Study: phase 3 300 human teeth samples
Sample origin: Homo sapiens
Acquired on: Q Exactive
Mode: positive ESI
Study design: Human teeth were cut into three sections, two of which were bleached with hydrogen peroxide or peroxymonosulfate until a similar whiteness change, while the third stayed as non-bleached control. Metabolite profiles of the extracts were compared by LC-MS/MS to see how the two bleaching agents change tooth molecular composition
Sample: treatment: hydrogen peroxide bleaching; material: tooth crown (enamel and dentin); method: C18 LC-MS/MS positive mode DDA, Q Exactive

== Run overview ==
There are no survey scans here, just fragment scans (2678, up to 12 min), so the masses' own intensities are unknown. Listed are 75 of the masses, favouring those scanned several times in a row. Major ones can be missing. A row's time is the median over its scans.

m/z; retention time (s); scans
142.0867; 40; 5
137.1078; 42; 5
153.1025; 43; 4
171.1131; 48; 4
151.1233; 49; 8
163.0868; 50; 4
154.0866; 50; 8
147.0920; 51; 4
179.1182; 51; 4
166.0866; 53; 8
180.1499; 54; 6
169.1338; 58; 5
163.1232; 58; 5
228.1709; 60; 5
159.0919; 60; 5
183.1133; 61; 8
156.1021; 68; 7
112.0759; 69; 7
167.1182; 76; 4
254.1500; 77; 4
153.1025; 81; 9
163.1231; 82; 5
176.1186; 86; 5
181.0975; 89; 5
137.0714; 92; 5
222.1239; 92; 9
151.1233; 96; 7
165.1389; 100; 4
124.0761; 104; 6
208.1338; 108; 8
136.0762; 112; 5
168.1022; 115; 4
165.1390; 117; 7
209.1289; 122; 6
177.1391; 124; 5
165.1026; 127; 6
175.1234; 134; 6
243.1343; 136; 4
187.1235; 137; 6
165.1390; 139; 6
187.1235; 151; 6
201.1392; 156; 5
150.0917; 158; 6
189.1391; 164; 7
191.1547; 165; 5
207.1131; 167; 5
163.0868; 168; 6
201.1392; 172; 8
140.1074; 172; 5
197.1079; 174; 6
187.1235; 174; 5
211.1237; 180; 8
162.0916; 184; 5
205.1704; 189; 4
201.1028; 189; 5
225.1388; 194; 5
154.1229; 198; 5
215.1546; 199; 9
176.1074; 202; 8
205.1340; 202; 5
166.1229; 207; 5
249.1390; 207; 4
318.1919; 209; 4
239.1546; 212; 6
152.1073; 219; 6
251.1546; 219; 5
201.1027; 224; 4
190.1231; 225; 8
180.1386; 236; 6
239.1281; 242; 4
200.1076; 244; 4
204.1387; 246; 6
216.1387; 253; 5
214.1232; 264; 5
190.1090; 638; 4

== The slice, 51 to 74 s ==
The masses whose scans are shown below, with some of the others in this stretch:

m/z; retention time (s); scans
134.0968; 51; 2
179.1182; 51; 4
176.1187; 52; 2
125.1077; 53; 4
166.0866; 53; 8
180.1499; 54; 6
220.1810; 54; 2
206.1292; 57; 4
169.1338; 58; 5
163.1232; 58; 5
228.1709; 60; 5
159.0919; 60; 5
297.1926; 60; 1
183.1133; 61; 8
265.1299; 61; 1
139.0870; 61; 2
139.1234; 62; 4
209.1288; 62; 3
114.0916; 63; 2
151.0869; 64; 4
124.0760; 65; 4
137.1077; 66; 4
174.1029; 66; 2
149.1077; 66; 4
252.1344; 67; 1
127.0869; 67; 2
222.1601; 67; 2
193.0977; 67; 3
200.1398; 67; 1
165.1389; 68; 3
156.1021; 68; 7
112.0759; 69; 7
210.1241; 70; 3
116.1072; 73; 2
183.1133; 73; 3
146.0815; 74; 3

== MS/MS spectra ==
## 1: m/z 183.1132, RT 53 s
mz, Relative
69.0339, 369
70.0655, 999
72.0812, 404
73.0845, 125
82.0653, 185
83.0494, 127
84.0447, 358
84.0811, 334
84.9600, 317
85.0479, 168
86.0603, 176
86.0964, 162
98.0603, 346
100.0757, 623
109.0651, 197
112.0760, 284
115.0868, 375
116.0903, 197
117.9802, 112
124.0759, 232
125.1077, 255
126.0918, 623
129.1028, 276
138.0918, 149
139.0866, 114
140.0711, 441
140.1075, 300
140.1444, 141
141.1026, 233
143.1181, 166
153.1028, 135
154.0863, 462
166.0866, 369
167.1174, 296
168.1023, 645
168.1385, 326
Ion formula probably C9H15N2O2+.
Fragment ions:
- 69.0339 C4H5O+
- 70.0655 C4H8N+
- 72.0812 C4H10N+
- 82.0653 C5H8N+
- 83.0494 C5H7O+
- 84.0447 C4H6NO+
- 84.0811 C5H10N+
- 86.0603 C4H8NO+
- 86.0964 C5H12N+
- 98.0603 C5H8NO+
- 100.0757 C5H10NO+
- 109.0651 C7H9O+
- 112.0760 C6H10NO+
- 115.0868 C5H11N2O+
- 124.0759 C7H10NO+
- 125.1077 C7H13N2+
- 126.0918 C7H12NO+
- 129.1028 C6H13N2O+
- 138.0918 C8H12NO+
- 139.0866 C7H11N2O+
- 140.0711 C7H10NO2+
- 140.1075 C8H14NO+
- 141.1026 C7H13N2O+
- 153.1028 C8H13N2O+
- 154.0863 C8H12NO2+
- 166.0866 C9H12NO2+

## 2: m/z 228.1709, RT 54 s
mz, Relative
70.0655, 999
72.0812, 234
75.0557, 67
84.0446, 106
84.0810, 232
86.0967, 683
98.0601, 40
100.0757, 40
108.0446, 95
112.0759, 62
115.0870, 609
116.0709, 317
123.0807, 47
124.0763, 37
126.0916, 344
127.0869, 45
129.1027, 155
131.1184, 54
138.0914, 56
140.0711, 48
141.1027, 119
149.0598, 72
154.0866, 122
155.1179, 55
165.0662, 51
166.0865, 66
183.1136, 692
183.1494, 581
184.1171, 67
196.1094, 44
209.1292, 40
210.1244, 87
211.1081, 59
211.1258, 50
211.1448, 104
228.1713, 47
Ion formula C11H22N3O2+; adduct and structure open.
Fragment ions:
- 70.0655 C4H8N+
- 72.0812 C4H10N+
- 75.0557 C2H7N2O+
- 84.0446 C4H6NO+
- 84.0810 C5H10N+
- 86.0967 C5H12N+
- 98.0601 C5H8NO+
- 100.0757 C5H10NO+
- 108.0446 C6H6NO+
- 112.0759 C6H10NO+
- 115.0870 C5H11N2O+
- 116.0709 C5H10NO2+
- 123.0807 C8H11O+
- 126.0916 C7H12NO+
- 127.0869 C6H11N2O+
- 129.1027 C6H13N2O+
- 131.1184 C6H15N2O+
- 138.0914 C8H12NO+
- 140.0711 C7H10NO2+
- 141.1027 C7H13N2O+
- 154.0866 C8H12NO2+
- 155.1179 C8H15N2O+
- 183.1136 C9H15N2O2+
- 183.1494 C10H19N2O+
- 211.1448 C11H19N2O2+
- 228.1713 precursor

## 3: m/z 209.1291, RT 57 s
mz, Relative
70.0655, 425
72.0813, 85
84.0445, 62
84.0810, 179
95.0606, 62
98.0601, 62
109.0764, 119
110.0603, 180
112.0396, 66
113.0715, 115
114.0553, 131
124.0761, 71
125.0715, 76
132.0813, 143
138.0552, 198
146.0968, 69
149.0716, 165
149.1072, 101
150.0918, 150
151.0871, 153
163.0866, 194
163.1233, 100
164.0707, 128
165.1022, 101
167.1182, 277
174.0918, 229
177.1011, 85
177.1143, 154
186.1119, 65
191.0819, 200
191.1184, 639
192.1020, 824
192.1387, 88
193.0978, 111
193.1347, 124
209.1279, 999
Ion formula C11H17N2O2+; adduct and structure open.
Fragment ions:
- 70.0655 C4H8N+
- 72.0813 C4H10N+
- 84.0445 C4H6NO+
- 84.0810 C5H10N+
- 95.0606 C5H7N2+
- 98.0601 C5H8NO+
- 109.0764 C6H9N2+
- 110.0603 C6H8NO+
- 112.0396 C5H6NO2+
- 113.0715 C5H9N2O+
- 114.0553 C5H8NO2+
- 124.0761 C7H10NO+
- 125.0715 C6H9N2O+
- 132.0813 C9H10N+
- 138.0552 C7H8NO2+
- 146.0968 C10H12N+
- 149.0716 C8H9N2O+
- 149.1072 C9H13N2+
- 150.0918 C9H12NO+
- 151.0871 C8H11N2O+
- 163.0866 C9H11N2O+
- 163.1233 C10H15N2+
- 164.0707 C9H10NO2+
- 165.1022 C9H13N2O+
- 167.1182 C9H15N2O+
- 174.0918 C11H12NO+
- 191.1184 C11H15N2O+
- 192.1020 C11H14NO2+
- 193.0978 C10H13N2O2+
- 209.1279 precursor

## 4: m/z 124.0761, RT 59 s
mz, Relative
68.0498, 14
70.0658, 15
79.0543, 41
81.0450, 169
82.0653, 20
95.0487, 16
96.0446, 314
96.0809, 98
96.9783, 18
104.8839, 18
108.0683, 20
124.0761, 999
Ion formula C7H10NO+; adduct and structure open.
Fragment ions:
- 68.0498 C4H6N+
- 70.0658 C4H8N+
- 79.0543 C6H7+
- 82.0653 C5H8N+
- 95.0487 C6H7O+
- 96.0446 C5H6NO+
- 96.0809 C6H10N+
- 124.0761 precursor

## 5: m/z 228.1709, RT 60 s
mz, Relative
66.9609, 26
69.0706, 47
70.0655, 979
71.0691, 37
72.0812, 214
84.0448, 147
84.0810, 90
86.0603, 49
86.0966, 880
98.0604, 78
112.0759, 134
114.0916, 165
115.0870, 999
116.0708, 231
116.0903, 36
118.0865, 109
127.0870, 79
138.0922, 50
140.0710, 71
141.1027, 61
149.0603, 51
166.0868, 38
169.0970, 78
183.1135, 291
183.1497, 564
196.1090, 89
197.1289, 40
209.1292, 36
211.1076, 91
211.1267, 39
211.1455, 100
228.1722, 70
Ion formula C11H22N3O2+; adduct and structure open.
Fragment ions:
- 69.0706 C5H9+
- 70.0655 C4H8N+
- 72.0812 C4H10N+
- 84.0448 C4H6NO+
- 84.0810 C5H10N+
- 86.0603 C4H8NO+
- 86.0966 C5H12N+
- 98.0604 C5H8NO+
- 112.0759 C6H10NO+
- 114.0916 C6H12NO+
- 115.0870 C5H11N2O+
- 116.0708 C5H10NO2+
- 118.0865 C5H12NO2+
- 127.0870 C6H11N2O+
- 138.0922 C8H12NO+
- 140.0710 C7H10NO2+
- 141.1027 C7H13N2O+
- 169.0970 C8H13N2O2+
- 183.1135 C9H15N2O2+
- 183.1497 C10H19N2O+
- 197.1289 C10H17N2O2+
- 211.1455 C11H19N2O2+
- 228.1722 precursor

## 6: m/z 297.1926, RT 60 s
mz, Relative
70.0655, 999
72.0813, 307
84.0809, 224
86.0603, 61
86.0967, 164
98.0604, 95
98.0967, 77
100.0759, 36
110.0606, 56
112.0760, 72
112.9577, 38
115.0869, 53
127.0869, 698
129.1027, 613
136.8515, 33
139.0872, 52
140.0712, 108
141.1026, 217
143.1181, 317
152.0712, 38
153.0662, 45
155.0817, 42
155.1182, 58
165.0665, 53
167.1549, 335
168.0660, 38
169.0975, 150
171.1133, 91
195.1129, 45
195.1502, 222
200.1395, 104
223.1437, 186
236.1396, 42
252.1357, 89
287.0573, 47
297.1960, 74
Ion C14H25N4O3+, likely [M+H]+ of C14H24N4O3; structure open.
Fragment ions:
- 70.0655 C4H8N+
- 72.0813 C4H10N+
- 84.0809 C5H10N+
- 86.0603 C4H8NO+
- 86.0967 C5H12N+
- 98.0604 C5H8NO+
- 98.0967 C6H12N+
- 110.0606 C6H8NO+
- 112.0760 C6H10NO+
- 115.0869 C5H11N2O+
- 127.0869 C6H11N2O+
- 129.1027 C6H13N2O+
- 139.0872 C7H11N2O+
- 140.0712 C7H10NO2+
- 141.1026 C7H13N2O+
- 143.1181 C7H15N2O+
- 153.0662 C7H9N2O2+
- 155.0817 C7H11N2O2+
- 155.1182 C8H15N2O+
- 165.0665 C8H9N2O2+
- 167.1549 C10H19N2+
- 169.0975 C8H13N2O2+
- 171.1133 C8H15N2O2+
- 195.1129 C10H15N2O2+
- 195.1502 C11H19N2O+
- 200.1395 C9H18N3O2+
- 223.1437 C12H19N2O2+
- 236.1396 C12H18N3O2+
- 252.1357 C12H18N3O3+
- 297.1960 precursor

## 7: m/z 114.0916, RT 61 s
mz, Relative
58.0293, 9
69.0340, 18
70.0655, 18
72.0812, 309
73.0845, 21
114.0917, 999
Ion C6H12NO+, likely [M+H]+ of C6H11NO; structure open.
Ranked candidates for C6H11NO [M+H]+:
- 0.22 1-(2,3-dimethylaziridin-1-yl)ethanone, CC(=O)N1C(C)C1C
- 0.12 1-(2,2-dimethylaziridin-1-yl)ethanone, CC(=O)N1CC1(C)C
- 0.08 N-acetylpyrrolidine, CC(=O)N1CCCC1
- 0.58 none of these
Fragment ions:
- 69.0340 C4H5O+
- 70.0655 C4H8N+
- 72.0812 C4H10N+
- 114.0917 precursor

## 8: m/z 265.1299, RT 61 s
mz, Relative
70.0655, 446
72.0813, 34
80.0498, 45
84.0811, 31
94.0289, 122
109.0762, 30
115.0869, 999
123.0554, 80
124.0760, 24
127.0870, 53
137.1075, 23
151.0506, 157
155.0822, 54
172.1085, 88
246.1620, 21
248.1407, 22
Ion C12H17N4O3+, likely [M+H]+ of C12H16N4O3; structure open. Class: Carboxylic acids and derivatives.
Fragment ions:
- 70.0655 C4H8N+
- 80.0498 C5H6N+
- 94.0289 C5H4NO+
- 115.0869 C5H11N2O+
- 123.0554 C6H7N2O+
- 127.0870 C6H11N2O+
- 151.0506 C7H7N2O2+
- 155.0822 C7H11N2O2+
- 172.1085 C7H14N3O2+

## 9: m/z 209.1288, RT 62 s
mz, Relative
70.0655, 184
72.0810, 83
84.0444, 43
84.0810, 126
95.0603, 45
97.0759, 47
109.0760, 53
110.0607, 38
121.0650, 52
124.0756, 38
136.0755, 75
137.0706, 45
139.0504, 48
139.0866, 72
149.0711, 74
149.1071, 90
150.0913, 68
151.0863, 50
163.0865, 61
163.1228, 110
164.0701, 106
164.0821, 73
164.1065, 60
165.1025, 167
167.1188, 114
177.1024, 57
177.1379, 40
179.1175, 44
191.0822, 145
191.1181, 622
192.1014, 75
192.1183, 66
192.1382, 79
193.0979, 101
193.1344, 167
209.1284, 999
Ion formula C11H17N2O2+; adduct and structure open.
Fragment ions:
- 70.0655 C4H8N+
- 72.0810 C4H10N+
- 84.0444 C4H6NO+
- 84.0810 C5H10N+
- 95.0603 C5H7N2+
- 97.0759 C5H9N2+
- 109.0760 C6H9N2+
- 110.0607 C6H8NO+
- 121.0650 C8H9O+
- 124.0756 C7H10NO+
- 136.0755 C8H10NO+
- 137.0706 C7H9N2O+
- 139.0504 C6H7N2O2+
- 139.0866 C7H11N2O+
- 149.0711 C8H9N2O+
- 149.1071 C9H13N2+
- 150.0913 C9H12NO+
- 151.0863 C8H11N2O+
- 163.0865 C9H11N2O+
- 163.1228 C10H15N2+
- 164.0701 C9H10NO2+
- 164.1065 C10H14NO+
- 165.1025 C9H13N2O+
- 167.1188 C9H15N2O+
- 177.1024 C10H13N2O+
- 179.1175 C10H15N2O+
- 191.1181 C11H15N2O+
- 192.1014 C11H14NO2+
- 193.0979 C10H13N2O2+
- 209.1284 precursor

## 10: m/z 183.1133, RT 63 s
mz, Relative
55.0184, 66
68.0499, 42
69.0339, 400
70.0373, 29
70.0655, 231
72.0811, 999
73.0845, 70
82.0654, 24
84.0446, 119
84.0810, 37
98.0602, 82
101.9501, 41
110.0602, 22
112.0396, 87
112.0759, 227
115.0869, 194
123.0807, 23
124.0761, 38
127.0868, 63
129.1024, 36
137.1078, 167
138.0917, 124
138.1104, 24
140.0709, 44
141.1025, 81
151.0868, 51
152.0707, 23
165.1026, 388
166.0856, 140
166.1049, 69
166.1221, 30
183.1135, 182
Ion formula C9H15N2O2+; adduct and structure open.
Fragment ions:
- 55.0184 C3H3O+
- 68.0499 C4H6N+
- 69.0339 C4H5O+
- 70.0655 C4H8N+
- 72.0811 C4H10N+
- 84.0446 C4H6NO+
- 98.0602 C5H8NO+
- 112.0396 C5H6NO2+
- 112.0759 C6H10NO+
- 115.0869 C5H11N2O+
- 127.0868 C6H11N2O+
- 137.1078 C8H13N2+
- 138.0917 C8H12NO+
- 140.0709 C7H10NO2+
- 141.1025 C7H13N2O+
- 151.0868 C8H11N2O+
- 165.1026 C9H13N2O+
- 183.1135 precursor

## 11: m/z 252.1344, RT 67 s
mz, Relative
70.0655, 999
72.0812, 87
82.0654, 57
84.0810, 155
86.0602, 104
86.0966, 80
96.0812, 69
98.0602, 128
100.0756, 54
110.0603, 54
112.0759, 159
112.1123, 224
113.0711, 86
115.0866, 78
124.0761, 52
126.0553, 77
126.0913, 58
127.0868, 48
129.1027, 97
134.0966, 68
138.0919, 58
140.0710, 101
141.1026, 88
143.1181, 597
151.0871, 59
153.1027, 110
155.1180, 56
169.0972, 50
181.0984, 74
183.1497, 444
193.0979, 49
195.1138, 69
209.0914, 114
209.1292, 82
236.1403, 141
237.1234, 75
Ion C12H18N3O3+, likely [M+H]+ of C12H17N3O3; structure open. This scan alone may not settle the call.
Fragment ions:
- 70.0655 C4H8N+
- 72.0812 C4H10N+
- 82.0654 C5H8N+
- 84.0810 C5H10N+
- 86.0602 C4H8NO+
- 86.0966 C5H12N+
- 96.0812 C6H10N+
- 98.0602 C5H8NO+
- 100.0756 C5H10NO+
- 110.0603 C6H8NO+
- 112.0759 C6H10NO+
- 112.1123 C7H14N+
- 113.0711 C5H9N2O+
- 115.0866 C5H11N2O+
- 124.0761 C7H10NO+
- 126.0553 C6H8NO2+
- 126.0913 C7H12NO+
- 127.0868 C6H11N2O+
- 129.1027 C6H13N2O+
- 134.0966 C9H12N+
- 138.0919 C8H12NO+
- 140.0710 C7H10NO2+
- 141.1026 C7H13N2O+
- 143.1181 C7H15N2O+
- 151.0871 C8H11N2O+
- 153.1027 C8H13N2O+
- 155.1180 C8H15N2O+
- 169.0972 C8H13N2O2+
- 181.0984 C9H13N2O2+
- 193.0979 C10H13N2O2+
- 195.1138 C10H15N2O2+
- 209.1292 C11H17N2O2+

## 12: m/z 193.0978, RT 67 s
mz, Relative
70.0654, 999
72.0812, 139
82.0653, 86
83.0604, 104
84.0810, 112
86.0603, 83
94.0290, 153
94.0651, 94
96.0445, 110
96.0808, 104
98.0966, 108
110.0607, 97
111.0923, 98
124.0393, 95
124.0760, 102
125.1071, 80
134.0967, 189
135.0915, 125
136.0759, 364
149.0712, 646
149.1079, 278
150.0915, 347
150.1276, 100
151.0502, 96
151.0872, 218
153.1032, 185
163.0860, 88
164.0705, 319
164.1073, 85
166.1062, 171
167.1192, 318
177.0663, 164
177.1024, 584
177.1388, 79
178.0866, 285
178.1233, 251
Ion formula probably C10H13N2O2+. This scan alone may not settle the call.
Ranked candidates:
- 0.09 O=C1C2CCCN2C(=O)C2=CCCN12 as [M+H]+ (in silico)
- 0.03 Pelopurin A, O=C1C2CCCN2C(=O)C2(O)CCCN12 as [M+H-H2O]+
- 0.88 none of these
Fragment ions:
- 70.0654 C4H8N+
- 72.0812 C4H10N+
- 82.0653 C5H8N+
- 83.0604 C4H7N2+
- 84.0810 C5H10N+
- 86.0603 C4H8NO+
- 94.0290 C5H4NO+
- 94.0651 C6H8N+
- 96.0445 C5H6NO+
- 96.0808 C6H10N+
- 110.0607 C6H8NO+
- 111.0923 C6H11N2+
- 124.0393 C6H6NO2+
- 124.0760 C7H10NO+
- 134.0967 C9H12N+
- 135.0915 C8H11N2+
- 136.0759 C8H10NO+
- 149.0712 C8H9N2O+
- 149.1079 C9H13N2+
- 150.0915 C9H12NO+
- 151.0502 C7H7N2O2+
- 151.0872 C8H11N2O+
- 163.0860 C9H11N2O+
- 164.0705 C9H10NO2+
- 177.0663 C9H9N2O2+

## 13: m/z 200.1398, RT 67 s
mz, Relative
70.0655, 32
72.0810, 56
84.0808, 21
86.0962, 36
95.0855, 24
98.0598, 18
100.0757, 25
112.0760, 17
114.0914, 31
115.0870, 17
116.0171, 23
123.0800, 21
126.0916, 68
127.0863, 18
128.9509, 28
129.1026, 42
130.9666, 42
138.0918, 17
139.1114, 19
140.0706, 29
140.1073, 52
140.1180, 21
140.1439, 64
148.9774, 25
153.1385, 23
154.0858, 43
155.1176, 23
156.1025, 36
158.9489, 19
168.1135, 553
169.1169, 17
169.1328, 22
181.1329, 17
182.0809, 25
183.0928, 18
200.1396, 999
Ion formula probably C9H18N3O2+. This ion alone may not settle the call.
Fragment ions:
- 70.0655 C4H8N+
- 72.0810 C4H10N+
- 86.0962 C5H12N+
- 95.0855 C7H11+
- 100.0757 C5H10NO+
- 114.0914 C6H12NO+
- 126.0916 C7H12NO+
- 129.1026 C6H13N2O+
- 140.0706 C7H10NO2+
- 140.1073 C8H14NO+
- 154.0858 C8H12NO2+
- 155.1176 C8H15N2O+
- 156.1025 C8H14NO2+
- 168.1135 C8H14N3O+
- 200.1396 precursor

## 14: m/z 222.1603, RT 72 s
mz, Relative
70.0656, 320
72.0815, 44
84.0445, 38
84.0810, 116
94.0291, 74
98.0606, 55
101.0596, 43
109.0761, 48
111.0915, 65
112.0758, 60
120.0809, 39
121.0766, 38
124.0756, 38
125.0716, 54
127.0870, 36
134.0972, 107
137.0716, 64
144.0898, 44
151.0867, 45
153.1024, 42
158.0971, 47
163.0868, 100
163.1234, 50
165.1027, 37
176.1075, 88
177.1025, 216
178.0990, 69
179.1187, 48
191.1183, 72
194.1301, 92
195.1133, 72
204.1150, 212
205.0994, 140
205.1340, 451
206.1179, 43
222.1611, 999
Ion formula probably C12H20N3O+. This spectrum alone may not be enough to confirm it.
Fragment ions:
- 70.0656 C4H8N+
- 72.0815 C4H10N+
- 84.0445 C4H6NO+
- 84.0810 C5H10N+
- 94.0291 C5H4NO+
- 98.0606 C5H8NO+
- 109.0761 C6H9N2+
- 111.0915 C6H11N2+
- 112.0758 C6H10NO+
- 120.0809 C8H10N+
- 121.0766 C7H9N2+
- 124.0756 C7H10NO+
- 125.0716 C6H9N2O+
- 127.0870 C6H11N2O+
- 134.0972 C9H12N+
- 137.0716 C7H9N2O+
- 151.0867 C8H11N2O+
- 153.1024 C8H13N2O+
- 158.0971 C11H12N+
- 163.0868 C9H11N2O+
- 163.1234 C10H15N2+
- 165.1027 C9H13N2O+
- 176.1075 C11H14NO+
- 177.1025 C10H13N2O+
- 179.1187 C10H15N2O+
- 191.1183 C11H15N2O+
- 194.1301 C10H16N3O+
- 205.1340 C12H17N2O+
- 222.1611 precursor

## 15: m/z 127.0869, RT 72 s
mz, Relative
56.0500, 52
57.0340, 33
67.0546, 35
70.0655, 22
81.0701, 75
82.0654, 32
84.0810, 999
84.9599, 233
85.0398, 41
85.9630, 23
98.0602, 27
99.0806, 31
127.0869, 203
Ion C6H11N2O+, likely [M+H]+ of C6H10N2O; structure open.
Fragment ions:
- 56.0500 C3H6N+
- 84.0810 C5H10N+
- 85.0398 C3H5N2O+
- 127.0869 precursor

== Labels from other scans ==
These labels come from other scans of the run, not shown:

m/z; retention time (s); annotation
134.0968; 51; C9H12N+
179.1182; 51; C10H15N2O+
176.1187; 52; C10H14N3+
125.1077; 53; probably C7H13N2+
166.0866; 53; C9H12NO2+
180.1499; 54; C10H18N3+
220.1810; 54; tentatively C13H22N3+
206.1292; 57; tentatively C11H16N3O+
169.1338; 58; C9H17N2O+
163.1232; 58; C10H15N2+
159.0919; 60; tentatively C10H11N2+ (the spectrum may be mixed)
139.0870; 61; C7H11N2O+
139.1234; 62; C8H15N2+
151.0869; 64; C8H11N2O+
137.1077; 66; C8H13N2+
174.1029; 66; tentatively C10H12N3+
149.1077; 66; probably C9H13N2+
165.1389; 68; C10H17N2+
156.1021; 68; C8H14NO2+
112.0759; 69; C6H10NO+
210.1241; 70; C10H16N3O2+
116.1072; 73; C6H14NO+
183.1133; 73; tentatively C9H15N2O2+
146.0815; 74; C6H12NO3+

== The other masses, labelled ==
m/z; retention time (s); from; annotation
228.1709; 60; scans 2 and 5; C11H22N3O2+
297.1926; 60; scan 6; probably C14H24N4O3 [M+H]+
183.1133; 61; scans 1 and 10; tentatively C9H15N2O2+
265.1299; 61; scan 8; probably C12H16N4O3 [M+H]+
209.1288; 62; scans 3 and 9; C11H17N2O2+
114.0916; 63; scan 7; probably C6H11NO [M+H]+
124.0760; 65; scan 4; C7H10NO+
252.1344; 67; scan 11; probably C12H17N3O3 [M+H]+
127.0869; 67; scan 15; probably C6H10N2O [M+H]+
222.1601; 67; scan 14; tentatively C12H20N3O+
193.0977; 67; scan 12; tentatively C10H13N2O2+
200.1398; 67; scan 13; tentatively C9H18N3O2+